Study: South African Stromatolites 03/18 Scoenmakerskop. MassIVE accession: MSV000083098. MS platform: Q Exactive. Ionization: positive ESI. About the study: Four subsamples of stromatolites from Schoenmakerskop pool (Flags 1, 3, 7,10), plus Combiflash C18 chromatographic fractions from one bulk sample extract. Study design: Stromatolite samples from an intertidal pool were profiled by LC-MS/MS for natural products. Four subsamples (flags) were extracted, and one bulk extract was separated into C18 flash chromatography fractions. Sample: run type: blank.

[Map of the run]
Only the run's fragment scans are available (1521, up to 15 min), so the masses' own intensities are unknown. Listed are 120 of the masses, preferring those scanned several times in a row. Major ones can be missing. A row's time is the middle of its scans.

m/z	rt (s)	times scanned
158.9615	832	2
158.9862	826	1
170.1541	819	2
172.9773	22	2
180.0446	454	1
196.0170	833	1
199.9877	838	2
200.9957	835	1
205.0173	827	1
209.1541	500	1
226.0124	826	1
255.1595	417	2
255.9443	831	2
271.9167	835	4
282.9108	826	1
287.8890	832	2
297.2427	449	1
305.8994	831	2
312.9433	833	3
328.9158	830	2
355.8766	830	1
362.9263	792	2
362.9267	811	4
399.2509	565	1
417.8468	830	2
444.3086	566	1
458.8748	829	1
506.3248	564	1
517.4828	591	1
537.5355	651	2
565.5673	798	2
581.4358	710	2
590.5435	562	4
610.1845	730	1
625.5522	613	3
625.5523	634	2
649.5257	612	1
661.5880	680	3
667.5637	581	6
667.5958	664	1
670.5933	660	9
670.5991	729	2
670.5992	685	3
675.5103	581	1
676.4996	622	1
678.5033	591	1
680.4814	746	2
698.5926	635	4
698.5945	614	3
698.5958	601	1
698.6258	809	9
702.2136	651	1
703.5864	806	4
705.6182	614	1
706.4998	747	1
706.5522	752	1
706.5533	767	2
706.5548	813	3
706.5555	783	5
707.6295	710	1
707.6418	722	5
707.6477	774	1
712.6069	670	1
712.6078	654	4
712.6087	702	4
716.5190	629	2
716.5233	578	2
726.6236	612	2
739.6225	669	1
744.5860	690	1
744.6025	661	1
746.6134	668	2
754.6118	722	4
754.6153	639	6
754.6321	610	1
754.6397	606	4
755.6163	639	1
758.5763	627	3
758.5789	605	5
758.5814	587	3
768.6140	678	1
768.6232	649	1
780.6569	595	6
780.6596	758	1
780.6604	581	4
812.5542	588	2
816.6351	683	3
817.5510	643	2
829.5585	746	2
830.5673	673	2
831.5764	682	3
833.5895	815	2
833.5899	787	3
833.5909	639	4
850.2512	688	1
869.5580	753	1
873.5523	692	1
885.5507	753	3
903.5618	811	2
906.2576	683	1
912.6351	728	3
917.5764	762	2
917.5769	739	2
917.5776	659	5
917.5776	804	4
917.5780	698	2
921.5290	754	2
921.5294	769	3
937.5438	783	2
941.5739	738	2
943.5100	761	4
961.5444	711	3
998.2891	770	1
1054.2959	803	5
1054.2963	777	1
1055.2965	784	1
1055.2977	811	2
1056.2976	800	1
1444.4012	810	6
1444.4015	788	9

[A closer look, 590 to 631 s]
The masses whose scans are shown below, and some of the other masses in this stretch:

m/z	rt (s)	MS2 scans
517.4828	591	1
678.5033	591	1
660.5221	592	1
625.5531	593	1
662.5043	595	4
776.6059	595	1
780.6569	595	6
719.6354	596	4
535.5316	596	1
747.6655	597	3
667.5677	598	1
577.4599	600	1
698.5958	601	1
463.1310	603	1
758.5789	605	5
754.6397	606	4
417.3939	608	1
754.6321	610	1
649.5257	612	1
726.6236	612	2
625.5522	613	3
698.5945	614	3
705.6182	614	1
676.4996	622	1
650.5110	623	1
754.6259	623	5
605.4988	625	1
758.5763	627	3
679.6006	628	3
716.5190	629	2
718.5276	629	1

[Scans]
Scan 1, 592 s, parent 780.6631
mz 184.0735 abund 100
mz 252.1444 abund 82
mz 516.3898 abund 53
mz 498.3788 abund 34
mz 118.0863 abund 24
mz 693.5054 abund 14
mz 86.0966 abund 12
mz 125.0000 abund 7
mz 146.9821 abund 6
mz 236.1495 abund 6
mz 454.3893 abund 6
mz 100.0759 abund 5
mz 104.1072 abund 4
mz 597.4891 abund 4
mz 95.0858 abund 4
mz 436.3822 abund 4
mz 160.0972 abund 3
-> Fragments with one fitting formula: 118.0863 C5H12NO2+, 86.0966 C5H12N+.

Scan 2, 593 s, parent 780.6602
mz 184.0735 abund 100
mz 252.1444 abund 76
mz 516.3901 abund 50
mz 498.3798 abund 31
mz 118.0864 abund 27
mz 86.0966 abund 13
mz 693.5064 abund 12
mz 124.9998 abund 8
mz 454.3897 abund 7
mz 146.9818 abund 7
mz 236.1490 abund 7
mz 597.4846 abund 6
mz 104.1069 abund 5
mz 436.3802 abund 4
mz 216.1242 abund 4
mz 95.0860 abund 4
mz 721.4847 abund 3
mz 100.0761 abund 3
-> Fragments with one fitting formula: 118.0864 C5H12NO2+, 86.0966 C5H12N+.

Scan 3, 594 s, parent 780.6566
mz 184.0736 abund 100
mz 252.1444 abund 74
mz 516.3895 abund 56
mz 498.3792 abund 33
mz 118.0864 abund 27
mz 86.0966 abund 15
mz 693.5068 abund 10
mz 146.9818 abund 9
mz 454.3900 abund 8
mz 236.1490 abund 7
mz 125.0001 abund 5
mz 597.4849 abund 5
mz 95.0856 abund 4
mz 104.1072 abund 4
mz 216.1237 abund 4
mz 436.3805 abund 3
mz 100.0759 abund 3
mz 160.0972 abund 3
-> Fragments with one fitting formula: 118.0864 C5H12NO2+, 86.0966 C5H12N+.

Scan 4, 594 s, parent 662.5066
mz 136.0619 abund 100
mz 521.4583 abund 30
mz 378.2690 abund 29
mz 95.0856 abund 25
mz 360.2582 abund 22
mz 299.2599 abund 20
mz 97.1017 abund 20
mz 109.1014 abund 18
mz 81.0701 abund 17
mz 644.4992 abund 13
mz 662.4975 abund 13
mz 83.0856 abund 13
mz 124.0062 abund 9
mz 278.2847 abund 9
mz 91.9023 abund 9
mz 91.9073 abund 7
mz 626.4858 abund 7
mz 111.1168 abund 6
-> Precursor loses H2O to 644.4992. Fragments with one fitting formula: 111.1168 C8H15+, 97.1017 C7H13+, 83.0856 C6H11+, 81.0701 C6H9+. Candidate ion formulas, none certain: C36H72NO7S+ 0.18.

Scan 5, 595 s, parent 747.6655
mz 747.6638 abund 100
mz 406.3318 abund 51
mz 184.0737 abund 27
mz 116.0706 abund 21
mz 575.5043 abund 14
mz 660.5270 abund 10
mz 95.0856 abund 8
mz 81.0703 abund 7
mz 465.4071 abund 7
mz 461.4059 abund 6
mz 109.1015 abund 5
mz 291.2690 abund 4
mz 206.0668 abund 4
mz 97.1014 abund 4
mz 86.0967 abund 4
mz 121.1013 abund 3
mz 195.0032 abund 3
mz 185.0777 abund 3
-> Fragments with one fitting formula: 116.0706 C5H10NO2+, 109.1015 C8H13+, 97.1014 C7H13+, 86.0967 C5H12N+, 81.0703 C6H9+.

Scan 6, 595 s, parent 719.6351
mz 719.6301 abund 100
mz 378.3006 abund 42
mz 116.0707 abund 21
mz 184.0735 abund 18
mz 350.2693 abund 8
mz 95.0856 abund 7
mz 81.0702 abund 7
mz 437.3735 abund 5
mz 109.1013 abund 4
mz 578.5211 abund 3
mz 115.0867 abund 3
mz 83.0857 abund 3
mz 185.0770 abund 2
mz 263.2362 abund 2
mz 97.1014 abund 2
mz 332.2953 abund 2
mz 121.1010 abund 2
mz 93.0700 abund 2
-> Fragments with one fitting formula: 116.0707 C5H10NO2+, 115.0867 C5H11N2O+, 97.1014 C7H13+, 83.0857 C6H11+, 81.0702 C6H9+.

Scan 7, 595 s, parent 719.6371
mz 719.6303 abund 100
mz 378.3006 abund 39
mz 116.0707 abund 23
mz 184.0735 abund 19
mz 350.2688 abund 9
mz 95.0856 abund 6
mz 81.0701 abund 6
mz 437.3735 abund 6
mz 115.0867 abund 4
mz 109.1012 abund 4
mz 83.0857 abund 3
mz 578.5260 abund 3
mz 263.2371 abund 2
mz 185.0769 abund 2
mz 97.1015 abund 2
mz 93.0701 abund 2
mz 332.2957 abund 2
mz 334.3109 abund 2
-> Fragments with one fitting formula: 116.0707 C5H10NO2+, 115.0867 C5H11N2O+, 97.1015 C7H13+, 83.0857 C6H11+.

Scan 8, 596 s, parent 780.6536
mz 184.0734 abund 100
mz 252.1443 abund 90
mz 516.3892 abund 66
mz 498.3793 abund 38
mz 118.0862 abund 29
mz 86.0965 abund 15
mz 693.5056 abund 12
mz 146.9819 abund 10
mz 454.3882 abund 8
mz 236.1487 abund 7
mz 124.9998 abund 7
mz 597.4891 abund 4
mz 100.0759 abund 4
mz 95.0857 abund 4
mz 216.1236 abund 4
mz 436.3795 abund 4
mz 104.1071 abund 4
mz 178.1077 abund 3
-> Fragments with one fitting formula: 118.0862 C5H12NO2+, 86.0965 C5H12N+.

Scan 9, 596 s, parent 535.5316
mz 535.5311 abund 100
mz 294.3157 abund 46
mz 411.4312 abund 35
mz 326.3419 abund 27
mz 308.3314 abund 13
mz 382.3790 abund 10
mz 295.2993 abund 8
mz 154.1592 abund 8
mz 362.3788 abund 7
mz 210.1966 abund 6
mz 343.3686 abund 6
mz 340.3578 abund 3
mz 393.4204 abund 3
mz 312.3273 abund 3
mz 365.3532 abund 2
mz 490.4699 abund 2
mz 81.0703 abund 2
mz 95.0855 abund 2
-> Ion formula probably C33H67N4O+.
Peak assignments: 81.0703: C6H9+; 95.0855: C7H11+; 154.1592: C10H20N+; 210.1966: C12H24N3+; 294.3157: C20H40N+; 295.2993: C20H39O+; 308.3314: C21H42N+; 312.3273: C20H42NO+; 326.3419: C21H44NO+; 340.3578: C22H46NO+; 343.3686: C21H47N2O+; 362.3788: C25H48N+; 365.3532: C23H45N2O+; 382.3790: C23H48N3O+; 393.4204: C26H53N2+; 411.4312: C26H55N2O+; 490.4699: C31H60N3O+ (C2H7N lost); 535.5311: precursor

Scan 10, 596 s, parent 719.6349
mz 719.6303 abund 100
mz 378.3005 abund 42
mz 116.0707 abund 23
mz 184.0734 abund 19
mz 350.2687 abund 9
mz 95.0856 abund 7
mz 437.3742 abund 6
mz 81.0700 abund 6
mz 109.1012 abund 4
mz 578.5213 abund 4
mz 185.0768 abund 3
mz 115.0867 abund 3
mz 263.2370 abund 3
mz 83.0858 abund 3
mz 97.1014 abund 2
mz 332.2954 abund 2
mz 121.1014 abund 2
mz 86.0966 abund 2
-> Fragments with one fitting formula: 116.0707 C5H10NO2+, 115.0867 C5H11N2O+, 83.0858 C6H11+.

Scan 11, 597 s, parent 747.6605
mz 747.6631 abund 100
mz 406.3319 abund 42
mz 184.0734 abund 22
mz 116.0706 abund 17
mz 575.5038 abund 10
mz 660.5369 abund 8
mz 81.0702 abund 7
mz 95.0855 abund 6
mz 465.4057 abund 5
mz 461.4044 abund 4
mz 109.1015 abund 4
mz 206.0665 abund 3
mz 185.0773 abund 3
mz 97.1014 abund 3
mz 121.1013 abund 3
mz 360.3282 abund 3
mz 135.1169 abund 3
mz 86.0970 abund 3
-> Fragments with one fitting formula: 116.0706 C5H10NO2+, 109.1015 C8H13+, 97.1014 C7H13+, 86.0970 C5H12N+, 81.0702 C6H9+.

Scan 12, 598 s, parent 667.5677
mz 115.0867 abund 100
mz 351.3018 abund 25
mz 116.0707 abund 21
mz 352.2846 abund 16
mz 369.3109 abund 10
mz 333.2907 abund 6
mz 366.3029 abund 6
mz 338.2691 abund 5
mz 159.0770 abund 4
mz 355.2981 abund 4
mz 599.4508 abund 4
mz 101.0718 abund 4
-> Fragments with one fitting formula: 116.0707 C5H10NO2+, 115.0867 C5H11N2O+.

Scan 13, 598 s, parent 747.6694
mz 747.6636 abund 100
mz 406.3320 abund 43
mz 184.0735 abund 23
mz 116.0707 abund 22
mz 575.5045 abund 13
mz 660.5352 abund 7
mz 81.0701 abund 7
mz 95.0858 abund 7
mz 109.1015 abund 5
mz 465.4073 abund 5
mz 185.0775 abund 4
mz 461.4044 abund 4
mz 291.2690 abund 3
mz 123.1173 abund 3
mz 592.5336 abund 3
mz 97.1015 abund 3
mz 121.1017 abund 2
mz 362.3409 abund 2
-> Fragments with one fitting formula: 123.1173 C9H15+, 121.1017 C9H13+, 116.0707 C5H10NO2+, 109.1015 C8H13+, 97.1015 C7H13+.

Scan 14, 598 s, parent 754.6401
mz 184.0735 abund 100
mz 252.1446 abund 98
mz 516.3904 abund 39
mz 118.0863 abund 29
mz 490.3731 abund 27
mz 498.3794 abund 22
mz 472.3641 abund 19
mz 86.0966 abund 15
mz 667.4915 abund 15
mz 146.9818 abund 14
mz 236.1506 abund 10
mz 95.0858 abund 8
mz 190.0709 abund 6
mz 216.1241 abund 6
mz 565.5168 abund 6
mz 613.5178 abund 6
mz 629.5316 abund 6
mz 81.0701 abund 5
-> Fragments with one fitting formula: 118.0863 C5H12NO2+, 95.0858 C7H11+, 86.0966 C5H12N+.

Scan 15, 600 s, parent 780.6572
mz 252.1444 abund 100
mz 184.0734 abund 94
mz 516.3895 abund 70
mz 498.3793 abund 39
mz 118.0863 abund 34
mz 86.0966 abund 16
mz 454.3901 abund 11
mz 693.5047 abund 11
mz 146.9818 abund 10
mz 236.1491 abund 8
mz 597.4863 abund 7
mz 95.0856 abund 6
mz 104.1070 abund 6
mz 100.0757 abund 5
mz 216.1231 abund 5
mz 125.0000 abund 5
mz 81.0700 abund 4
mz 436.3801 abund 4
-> Fragments with one fitting formula: 118.0863 C5H12NO2+, 104.1070 C5H14NO+, 86.0966 C5H12N+.

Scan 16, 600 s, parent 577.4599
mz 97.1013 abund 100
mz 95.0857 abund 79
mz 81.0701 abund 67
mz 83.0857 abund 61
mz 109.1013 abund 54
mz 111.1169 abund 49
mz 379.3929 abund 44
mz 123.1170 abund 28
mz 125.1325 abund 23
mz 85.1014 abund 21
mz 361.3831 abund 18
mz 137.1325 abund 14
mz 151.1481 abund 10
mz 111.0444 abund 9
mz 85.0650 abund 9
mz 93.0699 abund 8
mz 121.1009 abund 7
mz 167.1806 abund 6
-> Fragments with one fitting formula: 167.1806 C12H23+, 125.1325 C9H17+, 111.1169 C8H15+, 97.1013 C7H13+, 85.1014 C6H13+, 83.0857 C6H11+. Candidate ion formulas, none certain: C32H66O6P+ 0.30; C39H61O3+ 0.24.

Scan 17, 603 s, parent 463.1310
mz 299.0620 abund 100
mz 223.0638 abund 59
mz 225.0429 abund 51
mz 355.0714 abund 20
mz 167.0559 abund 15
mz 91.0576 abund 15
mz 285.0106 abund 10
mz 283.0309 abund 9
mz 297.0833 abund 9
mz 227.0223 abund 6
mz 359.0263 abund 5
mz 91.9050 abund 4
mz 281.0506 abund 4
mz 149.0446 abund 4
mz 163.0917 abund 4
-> Likely siloxane background ion.

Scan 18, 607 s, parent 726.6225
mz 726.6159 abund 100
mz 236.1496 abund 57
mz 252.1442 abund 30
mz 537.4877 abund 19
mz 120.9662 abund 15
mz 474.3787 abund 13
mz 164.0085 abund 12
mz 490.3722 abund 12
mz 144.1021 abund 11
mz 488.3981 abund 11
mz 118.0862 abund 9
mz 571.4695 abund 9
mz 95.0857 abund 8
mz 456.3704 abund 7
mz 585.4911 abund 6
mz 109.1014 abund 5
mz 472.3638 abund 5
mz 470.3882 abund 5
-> Fragments are those of a DGTS or DGTA betaine lipid. Mass fits DGTS 33:0, C43H83NO7, as [M+H]+.
Peak assignments: 95.0857: C7H11+; 109.1014: C8H13+; 118.0862: C5H12NO2+; 144.1021: C7H14NO2+; 236.1496: C10H22NO5+; 252.1442: C10H22NO6+; 456.3704: C26H50NO5+; 470.3882: C27H52NO5+; 472.3638: C26H50NO6+; 474.3787: C26H52NO6+; 488.3981: C27H54NO6+; 490.3722: C26H52NO7+; 537.4877: C34H65O4+

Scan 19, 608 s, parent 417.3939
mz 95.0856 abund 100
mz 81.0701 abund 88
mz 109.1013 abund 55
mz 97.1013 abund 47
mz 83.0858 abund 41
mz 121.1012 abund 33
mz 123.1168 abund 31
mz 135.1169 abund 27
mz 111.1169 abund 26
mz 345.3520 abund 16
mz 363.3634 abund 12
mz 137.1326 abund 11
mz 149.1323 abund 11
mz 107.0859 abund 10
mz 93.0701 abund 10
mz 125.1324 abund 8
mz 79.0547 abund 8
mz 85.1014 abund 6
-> Likely formula C25H52O4 ([M+H]+, ion C25H53O4+). Class: Fatty Acyls.
Peak assignments: 79.0547: C6H7+; 81.0701: C6H9+; 83.0858: C6H11+; 85.1014: C6H13+; 93.0701: C7H9+; 95.0856: C7H11+; 97.1013: C7H13+; 107.0859: C8H11+; 109.1013: C8H13+; 111.1169: C8H15+; 121.1012: C9H13+; 123.1168: C9H15+; 125.1324: C9H17+; 135.1169: C10H15+; 137.1326: C10H17+; 149.1323: C11H17+; 345.3520: C25H45+; 363.3634: C25H47O+ (3 H2O lost)

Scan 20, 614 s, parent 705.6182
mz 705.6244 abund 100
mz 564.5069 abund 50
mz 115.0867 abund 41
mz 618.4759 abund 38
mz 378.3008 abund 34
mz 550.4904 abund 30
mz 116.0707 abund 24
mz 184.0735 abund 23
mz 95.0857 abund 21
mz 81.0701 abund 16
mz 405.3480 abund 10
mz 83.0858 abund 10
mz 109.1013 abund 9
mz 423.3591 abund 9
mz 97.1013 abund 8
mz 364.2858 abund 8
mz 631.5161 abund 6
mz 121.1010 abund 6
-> Fragments with one fitting formula: 116.0707 C5H10NO2+, 115.0867 C5H11N2O+, 97.1013 C7H13+, 83.0858 C6H11+, 81.0701 C6H9+.

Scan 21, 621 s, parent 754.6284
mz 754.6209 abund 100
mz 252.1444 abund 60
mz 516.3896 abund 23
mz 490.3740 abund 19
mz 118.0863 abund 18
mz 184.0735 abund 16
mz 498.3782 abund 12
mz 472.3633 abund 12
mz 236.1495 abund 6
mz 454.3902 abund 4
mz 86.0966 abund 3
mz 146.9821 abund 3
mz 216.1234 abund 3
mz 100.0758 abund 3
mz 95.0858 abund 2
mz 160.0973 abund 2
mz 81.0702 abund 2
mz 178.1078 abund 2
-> Fragments with one fitting formula: 118.0863 C5H12NO2+, 86.0966 C5H12N+.

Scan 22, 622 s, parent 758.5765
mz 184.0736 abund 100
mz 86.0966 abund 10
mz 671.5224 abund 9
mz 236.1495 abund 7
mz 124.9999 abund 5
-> [M+H]+ of PC 34:2, C42H80NO8P.
Peak assignments: 86.0966: C5H12N+; 124.9999: C2H6O4P+; 184.0736: C5H15NO4P+; 236.1495: C10H22NO5+

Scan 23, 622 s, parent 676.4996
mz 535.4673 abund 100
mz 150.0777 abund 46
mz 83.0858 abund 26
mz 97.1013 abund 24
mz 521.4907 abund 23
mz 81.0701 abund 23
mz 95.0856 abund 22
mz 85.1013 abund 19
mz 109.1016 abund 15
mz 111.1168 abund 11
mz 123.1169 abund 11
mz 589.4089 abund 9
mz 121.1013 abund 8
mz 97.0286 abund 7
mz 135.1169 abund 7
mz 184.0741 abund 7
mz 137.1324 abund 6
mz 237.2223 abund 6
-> Likely formula C36H70NO8P ([M+H]+, ion C36H71NO8P+). Class: Glycerophospholipids.
Peak assignments: 81.0701: C6H9+; 83.0858: C6H11+; 85.1013: C6H13+; 95.0856: C7H11+; 97.0286: C5H5O2+; 97.1013: C7H13+; 109.1016: C8H13+; 111.1168: C8H15+; 121.1013: C9H13+; 123.1169: C9H15+; 135.1169: C10H15+; 137.1324: C10H17+; 150.0777: C5H12NO4+; 237.2223: C16H29O+

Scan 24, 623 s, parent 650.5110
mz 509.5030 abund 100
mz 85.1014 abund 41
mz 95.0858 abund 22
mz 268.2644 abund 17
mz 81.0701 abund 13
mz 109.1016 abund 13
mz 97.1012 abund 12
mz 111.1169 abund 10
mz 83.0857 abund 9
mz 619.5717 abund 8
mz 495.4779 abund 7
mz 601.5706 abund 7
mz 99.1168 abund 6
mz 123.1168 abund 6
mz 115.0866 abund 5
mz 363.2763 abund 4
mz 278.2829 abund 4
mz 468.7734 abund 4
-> Ion formula probably C35H73NO7P+.
Peak assignments: 81.0701: C6H9+; 83.0857: C6H11+; 85.1014: C6H13+; 95.0858: C7H11+; 97.1012: C7H13+; 99.1168: C7H15+; 109.1016: C8H13+; 111.1169: C8H15+; 123.1168: C9H15+; 268.2644: C17H34NO+; 495.4779: C32H63O3+

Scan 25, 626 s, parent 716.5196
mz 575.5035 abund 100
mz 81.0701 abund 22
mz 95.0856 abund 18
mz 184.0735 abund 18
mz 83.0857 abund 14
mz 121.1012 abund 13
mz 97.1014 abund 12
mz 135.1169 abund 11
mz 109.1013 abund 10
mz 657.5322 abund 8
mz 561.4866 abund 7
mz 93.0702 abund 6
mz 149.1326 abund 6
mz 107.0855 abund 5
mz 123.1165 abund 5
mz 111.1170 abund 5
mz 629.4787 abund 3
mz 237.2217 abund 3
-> Ion formula C39H75NO8P+; adduct and structure open. Class: Glycerophospholipids.
Peak assignments: 81.0701: C6H9+; 83.0857: C6H11+; 93.0702: C7H9+; 95.0856: C7H11+; 97.1014: C7H13+; 107.0855: C8H11+; 109.1013: C8H13+; 111.1170: C8H15+; 121.1012: C9H13+; 123.1165: C9H15+; 135.1169: C10H15+; 149.1326: C11H17+; 184.0735: C5H15NO4P+; 561.4866: C36H65O4+; 575.5035: C37H67O4+

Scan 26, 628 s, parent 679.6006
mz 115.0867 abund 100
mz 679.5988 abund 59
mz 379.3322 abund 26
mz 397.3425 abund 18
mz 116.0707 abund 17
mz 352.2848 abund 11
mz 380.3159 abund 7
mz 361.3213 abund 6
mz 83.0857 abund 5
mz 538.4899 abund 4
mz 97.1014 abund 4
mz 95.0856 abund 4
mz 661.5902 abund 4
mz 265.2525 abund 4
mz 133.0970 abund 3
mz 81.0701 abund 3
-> Likely formula C41H78N2O5 ([M+H]+, ion C41H79N2O5+). Class: Carboxylic acids and derivatives.
Peak assignments: 83.0857: C6H11+; 97.1014: C7H13+; 115.0867: C5H11N2O+; 116.0707: C5H10NO2+; 352.2848: C21H38NO3+; 361.3213: C23H41N2O+; 379.3322: C23H43N2O2+; 380.3159: C23H42NO3+; 397.3425: C23H45N2O3+; 679.5988: precursor
Chance of each structure for C41H78N2O5 [M+H]+: CCCCCCCCC=CCCCCCCCC(=O)OC(CCCCCCCCCCCCCCC)CC(=O)NC(CCCN)C(=O)O (in silico), p=10%; CCCCCCCCC=CCCCCCCCC(=O)OC(CCCCCCCCC)CCCCCCCC(=O)NC(CCCN)C(=O)O, p=10%; none of these, p=80%

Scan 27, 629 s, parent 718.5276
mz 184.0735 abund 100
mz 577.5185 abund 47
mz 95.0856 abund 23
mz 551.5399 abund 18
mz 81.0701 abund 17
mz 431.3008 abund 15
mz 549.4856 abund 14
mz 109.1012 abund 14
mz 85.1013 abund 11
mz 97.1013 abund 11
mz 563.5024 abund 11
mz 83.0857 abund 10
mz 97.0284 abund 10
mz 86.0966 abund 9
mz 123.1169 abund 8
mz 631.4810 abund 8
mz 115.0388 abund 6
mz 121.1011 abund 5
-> Ion formula probably C39H75NO8P+. What was isolated is the M+2 isotope of that ion.

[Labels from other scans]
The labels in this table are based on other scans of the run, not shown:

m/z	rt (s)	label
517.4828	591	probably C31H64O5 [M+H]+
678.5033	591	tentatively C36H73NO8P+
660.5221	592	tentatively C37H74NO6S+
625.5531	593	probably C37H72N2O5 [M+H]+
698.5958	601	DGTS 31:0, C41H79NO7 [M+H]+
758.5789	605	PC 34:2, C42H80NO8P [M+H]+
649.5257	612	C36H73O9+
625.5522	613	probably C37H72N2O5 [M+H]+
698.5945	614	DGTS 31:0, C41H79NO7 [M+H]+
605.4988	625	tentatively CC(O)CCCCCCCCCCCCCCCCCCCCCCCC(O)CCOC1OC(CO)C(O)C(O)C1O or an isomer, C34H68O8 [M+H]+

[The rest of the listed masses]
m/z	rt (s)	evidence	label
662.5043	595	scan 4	unlabelled
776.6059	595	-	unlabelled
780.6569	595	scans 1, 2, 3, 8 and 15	unlabelled
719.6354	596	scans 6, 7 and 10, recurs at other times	unlabelled (perhaps background, or a peak's tail)
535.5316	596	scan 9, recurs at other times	tentatively C33H67N4O+ (perhaps background, or a peak's tail)
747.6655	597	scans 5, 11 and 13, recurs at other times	unlabelled (perhaps background, or a peak's tail)
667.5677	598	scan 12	unlabelled
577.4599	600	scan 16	unlabelled
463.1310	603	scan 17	probably a siloxane background ion
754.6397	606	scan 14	unlabelled
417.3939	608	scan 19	probably C25H52O4 [M+H]+
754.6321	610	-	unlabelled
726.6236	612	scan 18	DGTS 33:0, C43H83NO7 [M+H]+
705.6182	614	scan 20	unlabelled
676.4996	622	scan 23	probably C36H70NO8P [M+H]+
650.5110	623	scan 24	tentatively C35H73NO7P+
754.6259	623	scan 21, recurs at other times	unlabelled (perhaps background, or a peak's tail)
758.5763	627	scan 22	PC 34:2, C42H80NO8P [M+H]+
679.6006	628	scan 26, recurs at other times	probably C41H78N2O5 [M+H]+ (perhaps background, or a peak's tail)
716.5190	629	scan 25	C39H75NO8P+
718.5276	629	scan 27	perhaps an isotope peak of C39H75NO8P+